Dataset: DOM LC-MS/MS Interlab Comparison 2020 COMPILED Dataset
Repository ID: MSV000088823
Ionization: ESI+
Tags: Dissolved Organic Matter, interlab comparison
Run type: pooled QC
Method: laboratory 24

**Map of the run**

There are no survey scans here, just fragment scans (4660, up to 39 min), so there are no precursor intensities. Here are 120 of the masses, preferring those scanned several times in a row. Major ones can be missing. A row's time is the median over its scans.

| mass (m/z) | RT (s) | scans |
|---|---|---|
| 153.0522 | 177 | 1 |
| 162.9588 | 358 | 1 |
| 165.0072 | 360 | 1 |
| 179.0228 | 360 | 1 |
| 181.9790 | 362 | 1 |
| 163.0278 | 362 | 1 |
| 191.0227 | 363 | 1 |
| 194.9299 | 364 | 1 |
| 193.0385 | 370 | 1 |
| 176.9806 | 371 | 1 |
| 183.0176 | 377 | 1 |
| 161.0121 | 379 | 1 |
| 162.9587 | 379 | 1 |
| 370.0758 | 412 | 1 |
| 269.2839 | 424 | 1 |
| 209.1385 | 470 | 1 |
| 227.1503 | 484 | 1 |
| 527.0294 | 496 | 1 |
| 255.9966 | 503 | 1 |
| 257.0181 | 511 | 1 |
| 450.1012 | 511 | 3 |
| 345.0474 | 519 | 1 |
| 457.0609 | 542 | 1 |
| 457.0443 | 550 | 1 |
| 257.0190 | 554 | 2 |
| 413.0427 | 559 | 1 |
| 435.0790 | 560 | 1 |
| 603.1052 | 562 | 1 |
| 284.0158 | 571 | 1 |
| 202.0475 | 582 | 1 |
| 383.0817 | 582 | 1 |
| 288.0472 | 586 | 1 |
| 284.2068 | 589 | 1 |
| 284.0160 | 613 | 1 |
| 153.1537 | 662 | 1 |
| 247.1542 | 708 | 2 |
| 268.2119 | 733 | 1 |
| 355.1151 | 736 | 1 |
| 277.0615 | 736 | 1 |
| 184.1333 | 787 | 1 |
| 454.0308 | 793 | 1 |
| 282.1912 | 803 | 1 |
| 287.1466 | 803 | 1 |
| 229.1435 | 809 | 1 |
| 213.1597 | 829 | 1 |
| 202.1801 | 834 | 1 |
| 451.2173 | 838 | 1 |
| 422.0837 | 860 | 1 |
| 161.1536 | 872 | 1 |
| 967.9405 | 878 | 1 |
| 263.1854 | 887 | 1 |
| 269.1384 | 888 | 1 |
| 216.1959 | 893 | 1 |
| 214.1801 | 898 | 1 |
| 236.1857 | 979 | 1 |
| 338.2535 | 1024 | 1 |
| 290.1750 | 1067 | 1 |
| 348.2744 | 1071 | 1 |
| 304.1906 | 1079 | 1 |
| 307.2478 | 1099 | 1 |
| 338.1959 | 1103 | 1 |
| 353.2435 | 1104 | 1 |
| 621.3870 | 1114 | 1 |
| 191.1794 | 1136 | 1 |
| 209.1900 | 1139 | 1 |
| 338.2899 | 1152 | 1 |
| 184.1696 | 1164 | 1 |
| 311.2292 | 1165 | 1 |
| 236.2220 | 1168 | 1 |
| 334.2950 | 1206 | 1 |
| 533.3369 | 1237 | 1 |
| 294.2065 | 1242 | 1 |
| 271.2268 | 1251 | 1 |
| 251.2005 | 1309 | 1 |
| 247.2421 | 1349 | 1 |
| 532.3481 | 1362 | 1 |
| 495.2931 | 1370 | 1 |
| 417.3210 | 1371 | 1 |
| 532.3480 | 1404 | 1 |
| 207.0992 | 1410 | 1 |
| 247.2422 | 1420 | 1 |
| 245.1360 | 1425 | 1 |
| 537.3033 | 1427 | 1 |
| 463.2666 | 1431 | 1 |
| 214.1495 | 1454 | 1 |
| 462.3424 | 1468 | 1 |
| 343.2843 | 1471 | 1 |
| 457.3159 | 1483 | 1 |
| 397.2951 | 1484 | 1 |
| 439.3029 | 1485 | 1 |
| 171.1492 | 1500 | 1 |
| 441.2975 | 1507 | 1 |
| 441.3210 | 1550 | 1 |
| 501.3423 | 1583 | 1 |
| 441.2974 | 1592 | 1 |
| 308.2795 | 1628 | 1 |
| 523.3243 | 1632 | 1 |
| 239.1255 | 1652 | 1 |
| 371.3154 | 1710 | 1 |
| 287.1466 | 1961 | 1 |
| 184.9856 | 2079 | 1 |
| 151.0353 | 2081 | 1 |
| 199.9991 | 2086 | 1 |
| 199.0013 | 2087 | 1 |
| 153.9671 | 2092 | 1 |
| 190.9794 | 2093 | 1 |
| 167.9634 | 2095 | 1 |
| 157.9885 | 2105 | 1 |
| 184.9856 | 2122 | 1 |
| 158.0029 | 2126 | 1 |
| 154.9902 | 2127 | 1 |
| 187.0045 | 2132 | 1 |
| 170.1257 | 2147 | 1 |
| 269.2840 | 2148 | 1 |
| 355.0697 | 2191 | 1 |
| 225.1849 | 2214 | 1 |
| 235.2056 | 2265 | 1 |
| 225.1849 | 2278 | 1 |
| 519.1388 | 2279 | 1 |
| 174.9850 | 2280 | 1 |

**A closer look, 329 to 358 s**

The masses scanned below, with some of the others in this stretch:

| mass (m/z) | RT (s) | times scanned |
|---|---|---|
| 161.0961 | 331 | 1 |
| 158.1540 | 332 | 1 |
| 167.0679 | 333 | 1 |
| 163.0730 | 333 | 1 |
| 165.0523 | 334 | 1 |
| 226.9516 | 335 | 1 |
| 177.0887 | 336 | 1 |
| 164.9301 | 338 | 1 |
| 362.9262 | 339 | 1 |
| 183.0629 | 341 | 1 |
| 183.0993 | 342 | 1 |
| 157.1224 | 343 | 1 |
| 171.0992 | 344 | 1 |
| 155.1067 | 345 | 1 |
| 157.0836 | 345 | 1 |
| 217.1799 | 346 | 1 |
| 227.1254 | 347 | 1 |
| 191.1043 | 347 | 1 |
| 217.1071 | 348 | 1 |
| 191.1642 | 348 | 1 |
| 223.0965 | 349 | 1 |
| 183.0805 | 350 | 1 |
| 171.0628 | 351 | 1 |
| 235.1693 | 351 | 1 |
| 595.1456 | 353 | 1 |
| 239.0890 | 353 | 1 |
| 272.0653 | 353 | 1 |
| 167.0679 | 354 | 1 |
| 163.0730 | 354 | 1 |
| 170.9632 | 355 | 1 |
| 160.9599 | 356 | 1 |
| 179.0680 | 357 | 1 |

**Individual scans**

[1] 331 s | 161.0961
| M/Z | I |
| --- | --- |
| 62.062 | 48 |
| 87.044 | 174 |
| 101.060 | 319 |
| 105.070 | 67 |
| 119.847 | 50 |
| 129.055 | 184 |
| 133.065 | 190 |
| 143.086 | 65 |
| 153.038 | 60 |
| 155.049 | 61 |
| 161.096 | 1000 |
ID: Best ion formula, uncertain: C11H13O+. This ion alone may not settle the call.

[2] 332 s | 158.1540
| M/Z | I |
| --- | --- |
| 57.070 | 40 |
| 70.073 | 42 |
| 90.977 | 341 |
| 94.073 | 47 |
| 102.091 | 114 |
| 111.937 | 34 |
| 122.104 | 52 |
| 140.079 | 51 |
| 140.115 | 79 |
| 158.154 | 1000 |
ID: Best ion formula, uncertain: C9H20NO+. This scan alone may not settle the call.

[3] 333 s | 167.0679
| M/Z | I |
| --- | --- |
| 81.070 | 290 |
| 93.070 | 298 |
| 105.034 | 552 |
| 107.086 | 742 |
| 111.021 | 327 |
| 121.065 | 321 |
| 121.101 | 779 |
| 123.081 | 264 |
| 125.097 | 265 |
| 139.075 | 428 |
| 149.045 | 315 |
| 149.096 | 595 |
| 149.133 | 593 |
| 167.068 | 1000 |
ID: Best ion formula, uncertain: C7H12NaO3+. This ion alone may not settle the call.

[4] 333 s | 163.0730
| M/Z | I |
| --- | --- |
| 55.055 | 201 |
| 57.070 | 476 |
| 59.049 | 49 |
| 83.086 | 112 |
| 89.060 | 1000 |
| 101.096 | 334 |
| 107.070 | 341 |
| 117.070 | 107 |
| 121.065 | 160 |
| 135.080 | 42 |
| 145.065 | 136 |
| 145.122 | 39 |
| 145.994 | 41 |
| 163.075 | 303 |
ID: Likely formula C10H10O2 ([M+H]+, ion C10H11O2+).

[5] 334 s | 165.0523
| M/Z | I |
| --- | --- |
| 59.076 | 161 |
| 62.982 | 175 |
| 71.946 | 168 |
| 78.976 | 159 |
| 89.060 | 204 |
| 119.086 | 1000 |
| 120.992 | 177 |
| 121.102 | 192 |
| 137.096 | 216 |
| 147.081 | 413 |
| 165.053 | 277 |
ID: Best ion formula, uncertain: C7H10NaO3+. This ion alone may not settle the call.

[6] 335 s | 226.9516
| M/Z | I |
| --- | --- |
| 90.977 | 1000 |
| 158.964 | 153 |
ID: Likely salt cluster ion. (p = 0.65)

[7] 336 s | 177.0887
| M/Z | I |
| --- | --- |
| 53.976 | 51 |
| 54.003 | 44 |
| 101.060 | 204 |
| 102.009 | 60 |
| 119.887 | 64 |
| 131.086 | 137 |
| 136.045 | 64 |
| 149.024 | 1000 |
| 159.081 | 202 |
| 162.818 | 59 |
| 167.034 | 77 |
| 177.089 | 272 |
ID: The ion is C9H14NaO2+. This ion alone may not settle the call.

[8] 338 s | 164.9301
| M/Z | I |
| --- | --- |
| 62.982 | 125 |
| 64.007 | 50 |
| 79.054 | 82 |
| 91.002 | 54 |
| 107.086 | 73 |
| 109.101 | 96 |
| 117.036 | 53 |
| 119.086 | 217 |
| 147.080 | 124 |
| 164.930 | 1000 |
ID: Formula: undetermined. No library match.

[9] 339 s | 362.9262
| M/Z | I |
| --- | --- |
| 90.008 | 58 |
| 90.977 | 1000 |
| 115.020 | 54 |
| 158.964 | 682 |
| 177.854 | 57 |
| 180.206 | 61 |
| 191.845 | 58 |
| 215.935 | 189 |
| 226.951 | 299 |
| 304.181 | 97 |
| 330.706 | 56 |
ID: Likely salt cluster ion. (p = 0.80)

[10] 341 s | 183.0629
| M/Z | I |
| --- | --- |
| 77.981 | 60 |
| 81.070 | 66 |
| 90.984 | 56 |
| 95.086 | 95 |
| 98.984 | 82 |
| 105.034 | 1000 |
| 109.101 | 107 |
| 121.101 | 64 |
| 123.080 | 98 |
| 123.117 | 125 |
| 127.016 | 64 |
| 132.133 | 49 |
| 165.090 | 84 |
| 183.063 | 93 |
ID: Best ion formula, uncertain: C7H12NaO4+. (p = 0.73).
Structure candidates for C7H12O4 [M+Na]+, most likely first:
3,3-Dimethylglutaric acid, CC(C)(CC(=O)O)CC(=O)O: 0.08
2,2-dimethylglutaric acid, CC(C)(CCC(=O)O)C(=O)O: 0.06
not listed: 0.86
Fragment ions:
183.063 = C7H12NaO4+ (precursor)
105.034 = C7H5O+
81.070 = C6H9+

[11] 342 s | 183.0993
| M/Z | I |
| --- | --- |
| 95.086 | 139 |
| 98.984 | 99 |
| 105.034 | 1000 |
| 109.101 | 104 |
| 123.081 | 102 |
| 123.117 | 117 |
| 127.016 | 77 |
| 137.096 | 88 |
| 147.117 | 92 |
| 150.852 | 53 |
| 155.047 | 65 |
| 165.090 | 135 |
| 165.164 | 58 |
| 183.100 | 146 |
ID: Best ion formula, uncertain: C8H16NaO3+.

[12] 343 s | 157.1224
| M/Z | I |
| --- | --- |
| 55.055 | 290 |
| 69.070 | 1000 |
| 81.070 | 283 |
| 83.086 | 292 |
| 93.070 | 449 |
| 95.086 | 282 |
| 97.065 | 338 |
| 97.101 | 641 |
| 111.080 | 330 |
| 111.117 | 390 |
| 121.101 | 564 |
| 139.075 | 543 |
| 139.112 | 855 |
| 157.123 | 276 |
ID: Likely formula C9H16O2 ([M+H]+, ion C9H17O2+). (p = 0.94).
Structure candidates for C9H16O2 [M+H]+, most likely first:
Hept-trans-2-en-1-yl acetate, CCCCC=CCOC(C)=O: 0.03
hex-2-en-1-yl propanoate, CCCC=CCOC(=O)CC: 0.03
Delta-nonalactone, CCCCC1CCCC(=O)O1: 0.03
Allyl hexanoate, C=CCOC(=O)CCCCC: 0.03
not listed: 0.88
Fragment ions:
157.123 = C9H17O2+ (precursor)
139.112 = C9H15O+ loss of H2O
121.101 = C9H13+ loss of 2 H2O
111.117 = C8H15+ loss of CH2O2
111.080 = C7H11O+ loss of C2H6O
97.101 = C7H13+ loss of C2H4O2
97.065 = C6H9O+ loss of C3H8O
95.086 = C7H11+ loss of C2H6O2
93.070 = C7H9+
83.086 = C6H11+ loss of C3H6O2
81.070 = C6H9+ loss of C3H8O2
69.070 = C5H9+ loss of C4H8O2
55.055 = C4H7+

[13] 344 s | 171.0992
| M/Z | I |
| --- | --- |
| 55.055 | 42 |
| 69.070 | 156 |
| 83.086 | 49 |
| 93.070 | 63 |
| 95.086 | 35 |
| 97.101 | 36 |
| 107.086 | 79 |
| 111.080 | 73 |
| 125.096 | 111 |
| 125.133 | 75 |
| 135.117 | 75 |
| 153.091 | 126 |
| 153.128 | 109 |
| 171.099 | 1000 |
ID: Formula: undetermined. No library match.

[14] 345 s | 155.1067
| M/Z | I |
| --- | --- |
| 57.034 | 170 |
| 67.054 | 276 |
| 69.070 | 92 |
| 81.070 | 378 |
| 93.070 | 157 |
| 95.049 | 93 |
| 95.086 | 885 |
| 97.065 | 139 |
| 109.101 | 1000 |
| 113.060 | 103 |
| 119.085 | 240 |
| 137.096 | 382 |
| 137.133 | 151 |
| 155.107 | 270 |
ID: Likely formula C9H14O2 ([M+H]+, ion C9H15O2+). (p = 0.81).
Structure candidates for C9H14O2 [M+H]+, most likely first:
5-pent-1-enyloxolan-2-one, CCCC=CC1CCC(=O)O1: 0.18
not listed: 0.82
Fragment ions:
155.107 = C9H15O2+ (precursor)
137.096 = C9H13O+ loss of H2O
119.085 = C9H11+ loss of 2 H2O
113.060 = C6H9O2+ loss of C3H6
109.101 = C8H13+ loss of CH2O2
97.065 = C6H9O+ loss of C3H6O
95.086 = C7H11+ loss of C2H4O2
95.049 = C6H7O+ loss of C3H8O
93.070 = C7H9+ loss of C2H6O2
81.070 = C6H9+ loss of C3H6O2
69.070 = C5H9+ loss of C4H6O2
67.054 = C5H7+ loss of C4H8O2
57.034 = C3H5O+ loss of C6H10O

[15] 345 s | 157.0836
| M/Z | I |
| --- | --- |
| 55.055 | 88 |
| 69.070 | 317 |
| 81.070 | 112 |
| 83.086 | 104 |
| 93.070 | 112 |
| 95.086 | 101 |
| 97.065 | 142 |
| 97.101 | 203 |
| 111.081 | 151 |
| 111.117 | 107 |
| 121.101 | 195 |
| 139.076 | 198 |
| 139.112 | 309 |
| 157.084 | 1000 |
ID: Likely formula C6H14O3 ([M+Na]+, ion C6H14NaO3+).

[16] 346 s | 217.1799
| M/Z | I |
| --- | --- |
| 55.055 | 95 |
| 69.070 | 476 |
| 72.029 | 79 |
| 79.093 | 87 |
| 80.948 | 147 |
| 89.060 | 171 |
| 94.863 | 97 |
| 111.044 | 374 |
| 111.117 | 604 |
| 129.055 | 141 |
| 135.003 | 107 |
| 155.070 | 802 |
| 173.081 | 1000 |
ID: Likely formula C12H24O3 ([M+H]+, ion C12H25O3+).

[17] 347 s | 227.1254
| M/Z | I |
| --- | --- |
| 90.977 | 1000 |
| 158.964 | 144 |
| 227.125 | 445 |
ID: The ion is C10H20NaO4+. This ion alone may not settle the call. Much of the strong signal is not assigned to this ion.

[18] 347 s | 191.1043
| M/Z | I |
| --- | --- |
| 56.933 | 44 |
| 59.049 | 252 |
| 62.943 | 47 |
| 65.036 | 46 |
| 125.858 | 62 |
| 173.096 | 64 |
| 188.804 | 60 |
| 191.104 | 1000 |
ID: Best ion formula, uncertain: C10H16NaO2+. This scan alone may not settle the call. (p = 0.87).
Fragment ions:
191.104 = C10H16NaO2+ (precursor)
59.049 = C3H7O+

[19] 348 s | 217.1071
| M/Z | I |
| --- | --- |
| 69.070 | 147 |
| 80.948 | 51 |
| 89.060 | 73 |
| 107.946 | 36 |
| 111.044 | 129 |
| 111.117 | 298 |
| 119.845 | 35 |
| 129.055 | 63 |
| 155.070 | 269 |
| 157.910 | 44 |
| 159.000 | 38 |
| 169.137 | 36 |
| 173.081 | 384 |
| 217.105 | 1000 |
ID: Ranked ion formulas (unconfirmed): C10H17O5+, score 0.76. If right, neutral C10H16O5, [M+H]+. Under C10H17O5+: fragment formulas: 173.081 C8H13O4+, 155.070 C8H11O3+, 129.055 C6H9O3+, 111.117 C8H15+, 111.044 C6H7O2+, 89.060 C4H9O2+, 69.070 C5H9+. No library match.

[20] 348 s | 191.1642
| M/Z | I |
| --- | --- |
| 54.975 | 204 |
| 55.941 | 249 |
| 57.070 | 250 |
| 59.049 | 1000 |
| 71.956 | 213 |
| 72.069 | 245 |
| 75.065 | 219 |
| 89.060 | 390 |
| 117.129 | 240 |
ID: Likely formula C10H22O3 ([M+H]+, ion C10H23O3+). (p = 0.95).
Fragment ions:
89.060 = C4H9O2+
59.049 = C3H7O+
57.070 = C4H9+

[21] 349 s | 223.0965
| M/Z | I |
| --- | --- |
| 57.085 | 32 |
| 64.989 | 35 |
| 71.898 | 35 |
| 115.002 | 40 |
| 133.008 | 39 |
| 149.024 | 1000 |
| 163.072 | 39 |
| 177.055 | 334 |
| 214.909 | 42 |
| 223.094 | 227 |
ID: [M+H]+ of C12H14O4; best candidate, uncertain: Diethyl phthalate, CCOC(=O)c1ccccc1C(=O)OCC. (p = 0.61).
Structure candidates for C12H14O4 [M+H]+, most likely first:
Diethyl phthalate, CCOC(=O)c1ccccc1C(=O)OCC: 0.61
not listed: 0.39
Fragment ions:
223.094 = C12H15O4+ (precursor)
177.055 = C10H9O3+ loss of C2H6O
149.024 = C8H5O3+ loss of C4H10O

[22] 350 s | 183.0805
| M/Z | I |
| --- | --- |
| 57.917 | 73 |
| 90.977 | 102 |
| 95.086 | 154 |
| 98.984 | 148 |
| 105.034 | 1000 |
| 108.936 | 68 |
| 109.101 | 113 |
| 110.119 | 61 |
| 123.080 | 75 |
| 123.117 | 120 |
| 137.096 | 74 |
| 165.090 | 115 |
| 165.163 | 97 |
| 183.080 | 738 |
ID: Tentatively Benzophenone, O=C(c1ccccc1)c1ccccc1 or a related isomer (C13H10O, [M+H]+). (p = 0.63). Likely class: Benzene and substituted derivatives.
Structure candidates for C13H10O [M+H]+, most likely first:
Benzophenone, O=C(c1ccccc1)c1ccccc1: 0.44
not listed: 0.56
Fragment ions:
183.080 = C13H11O+ (precursor)
105.034 = C7H5O+ loss of C6H6

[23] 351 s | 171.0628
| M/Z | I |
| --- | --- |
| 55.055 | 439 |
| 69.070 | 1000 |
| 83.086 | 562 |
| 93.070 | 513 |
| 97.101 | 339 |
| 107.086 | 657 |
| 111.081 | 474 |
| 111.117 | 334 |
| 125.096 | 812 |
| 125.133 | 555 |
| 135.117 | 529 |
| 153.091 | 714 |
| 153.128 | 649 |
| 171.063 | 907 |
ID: Likely formula C6H12O4 ([M+Na]+, ion C6H12NaO4+).

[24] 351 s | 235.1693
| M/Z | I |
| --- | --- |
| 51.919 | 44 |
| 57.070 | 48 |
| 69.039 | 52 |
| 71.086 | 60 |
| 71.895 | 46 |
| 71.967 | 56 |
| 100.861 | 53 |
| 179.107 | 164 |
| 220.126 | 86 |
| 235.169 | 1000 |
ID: Likely formula C15H22O2 ([M+H]+, ion C15H23O2+).

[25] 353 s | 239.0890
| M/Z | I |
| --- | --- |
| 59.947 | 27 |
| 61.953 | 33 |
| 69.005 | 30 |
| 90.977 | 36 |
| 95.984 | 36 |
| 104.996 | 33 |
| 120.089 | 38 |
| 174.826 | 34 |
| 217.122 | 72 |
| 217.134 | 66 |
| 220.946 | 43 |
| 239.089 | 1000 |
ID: Best ion formula, uncertain: C10H16NaO5+. This ion alone may not settle the call.

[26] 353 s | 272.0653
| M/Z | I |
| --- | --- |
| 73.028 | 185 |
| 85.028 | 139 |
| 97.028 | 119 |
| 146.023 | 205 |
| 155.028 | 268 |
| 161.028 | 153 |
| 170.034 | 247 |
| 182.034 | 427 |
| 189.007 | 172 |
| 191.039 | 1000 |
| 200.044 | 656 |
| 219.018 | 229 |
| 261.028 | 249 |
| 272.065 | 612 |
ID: By mass alone: 97.028 C5H5O2+, 85.028 C4H5O2+, 73.028 C3H5O2+. Formula: undetermined. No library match.

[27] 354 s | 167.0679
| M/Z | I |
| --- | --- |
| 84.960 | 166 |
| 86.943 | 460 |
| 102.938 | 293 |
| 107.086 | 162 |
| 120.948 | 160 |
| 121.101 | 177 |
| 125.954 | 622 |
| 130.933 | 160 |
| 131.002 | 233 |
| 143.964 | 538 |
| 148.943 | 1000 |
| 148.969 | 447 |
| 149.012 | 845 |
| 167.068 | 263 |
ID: Best ion formula, uncertain: C7H12NaO3+. This ion alone may not settle the call. Much of the strong signal is not assigned to this ion.

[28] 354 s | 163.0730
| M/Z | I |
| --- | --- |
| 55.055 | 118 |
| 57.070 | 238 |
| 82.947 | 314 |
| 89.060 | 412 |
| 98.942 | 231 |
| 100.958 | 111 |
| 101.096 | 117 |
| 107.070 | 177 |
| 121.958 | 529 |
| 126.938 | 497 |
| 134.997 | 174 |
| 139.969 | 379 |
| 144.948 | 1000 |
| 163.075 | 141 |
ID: Best ion formula, uncertain: C10H11O2+. Much of the strong signal is not assigned to this ion.

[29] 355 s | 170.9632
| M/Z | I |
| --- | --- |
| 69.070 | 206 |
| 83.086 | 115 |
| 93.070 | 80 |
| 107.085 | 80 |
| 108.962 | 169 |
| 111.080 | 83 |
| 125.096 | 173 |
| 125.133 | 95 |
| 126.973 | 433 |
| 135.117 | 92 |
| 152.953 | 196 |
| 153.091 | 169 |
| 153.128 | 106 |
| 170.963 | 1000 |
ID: Losses from the precursor: H2O to 152.953, CO2 to 126.973. Formula: undetermined. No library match.

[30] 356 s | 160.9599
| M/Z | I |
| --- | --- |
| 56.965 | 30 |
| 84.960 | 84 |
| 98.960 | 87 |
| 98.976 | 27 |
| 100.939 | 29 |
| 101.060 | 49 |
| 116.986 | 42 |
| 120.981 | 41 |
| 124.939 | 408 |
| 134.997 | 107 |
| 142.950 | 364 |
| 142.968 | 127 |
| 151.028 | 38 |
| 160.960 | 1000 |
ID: Losses from the precursor: H2O to 142.950, 2 H2O to 124.939. Formula: undetermined. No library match.

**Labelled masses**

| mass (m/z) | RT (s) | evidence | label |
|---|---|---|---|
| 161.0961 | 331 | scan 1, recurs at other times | tentatively C11H13O+ (perhaps background, or a peak's tail) |
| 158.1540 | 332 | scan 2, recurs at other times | tentatively C9H20NO+ (perhaps background, or a peak's tail) |
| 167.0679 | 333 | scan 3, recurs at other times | tentatively C7H12NaO3+ (perhaps background, or a peak's tail) |
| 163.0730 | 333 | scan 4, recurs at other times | probably C10H10O2 [M+H]+ (perhaps background, or a peak's tail) |
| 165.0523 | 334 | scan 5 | tentatively C7H10NaO3+ |
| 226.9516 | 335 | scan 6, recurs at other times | probably a salt cluster ion (perhaps background, or a peak's tail) |
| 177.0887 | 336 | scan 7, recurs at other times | probably C9H14NaO2+ (perhaps background, or a peak's tail) |
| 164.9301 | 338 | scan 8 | unknown |
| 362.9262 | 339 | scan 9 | probably a salt cluster ion |
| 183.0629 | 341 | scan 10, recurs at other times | tentatively C7H12NaO4+ (perhaps background, or a peak's tail) |
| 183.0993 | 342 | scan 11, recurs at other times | tentatively C8H16NaO3+ (perhaps background, or a peak's tail) |
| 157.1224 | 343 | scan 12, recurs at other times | probably C9H16O2 [M+H]+ (perhaps background, or a peak's tail) |
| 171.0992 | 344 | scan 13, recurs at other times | unknown (perhaps background, or a peak's tail) |
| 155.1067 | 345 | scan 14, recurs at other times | probably C9H14O2 [M+H]+ (perhaps background, or a peak's tail) |
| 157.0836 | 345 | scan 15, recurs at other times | probably C6H14O3 [M+Na]+ (perhaps background, or a peak's tail) |
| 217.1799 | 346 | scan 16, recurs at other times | probably C12H24O3 [M+H]+ (perhaps background, or a peak's tail) |
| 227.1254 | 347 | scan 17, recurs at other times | probably C10H20NaO4+ (the spectrum may be mixed) (perhaps background, or a peak's tail) |
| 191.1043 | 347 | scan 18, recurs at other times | tentatively C10H16NaO2+ (perhaps background, or a peak's tail) |
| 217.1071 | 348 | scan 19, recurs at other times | unknown (perhaps background, or a peak's tail) |
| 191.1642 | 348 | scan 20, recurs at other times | probably C10H22O3 [M+H]+ (perhaps background, or a peak's tail) |
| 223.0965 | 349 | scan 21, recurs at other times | tentatively Diethyl phthalate, C12H14O4 [M+H]+, usually a lab contaminant (perhaps background, or a peak's tail) |
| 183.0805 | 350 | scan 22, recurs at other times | tentatively Benzophenone or an isomer, C13H10O [M+H]+, usually a lab contaminant (perhaps background, or a peak's tail) |
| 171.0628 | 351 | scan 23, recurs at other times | probably C6H12O4 [M+Na]+ (perhaps background, or a peak's tail) |
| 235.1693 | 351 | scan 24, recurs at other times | probably C15H22O2 [M+H]+ (perhaps background, or a peak's tail) |
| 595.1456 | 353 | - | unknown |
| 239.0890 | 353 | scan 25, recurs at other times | tentatively C10H16NaO5+ (perhaps background, or a peak's tail) |
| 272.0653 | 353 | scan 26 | unknown |
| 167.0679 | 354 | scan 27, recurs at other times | tentatively C7H12NaO3+ (the spectrum may be mixed) (perhaps background, or a peak's tail) |
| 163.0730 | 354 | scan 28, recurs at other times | tentatively C10H11O2+ (the spectrum may be mixed) (perhaps background, or a peak's tail) |
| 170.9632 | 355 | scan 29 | unknown |
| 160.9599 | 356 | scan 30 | unknown |
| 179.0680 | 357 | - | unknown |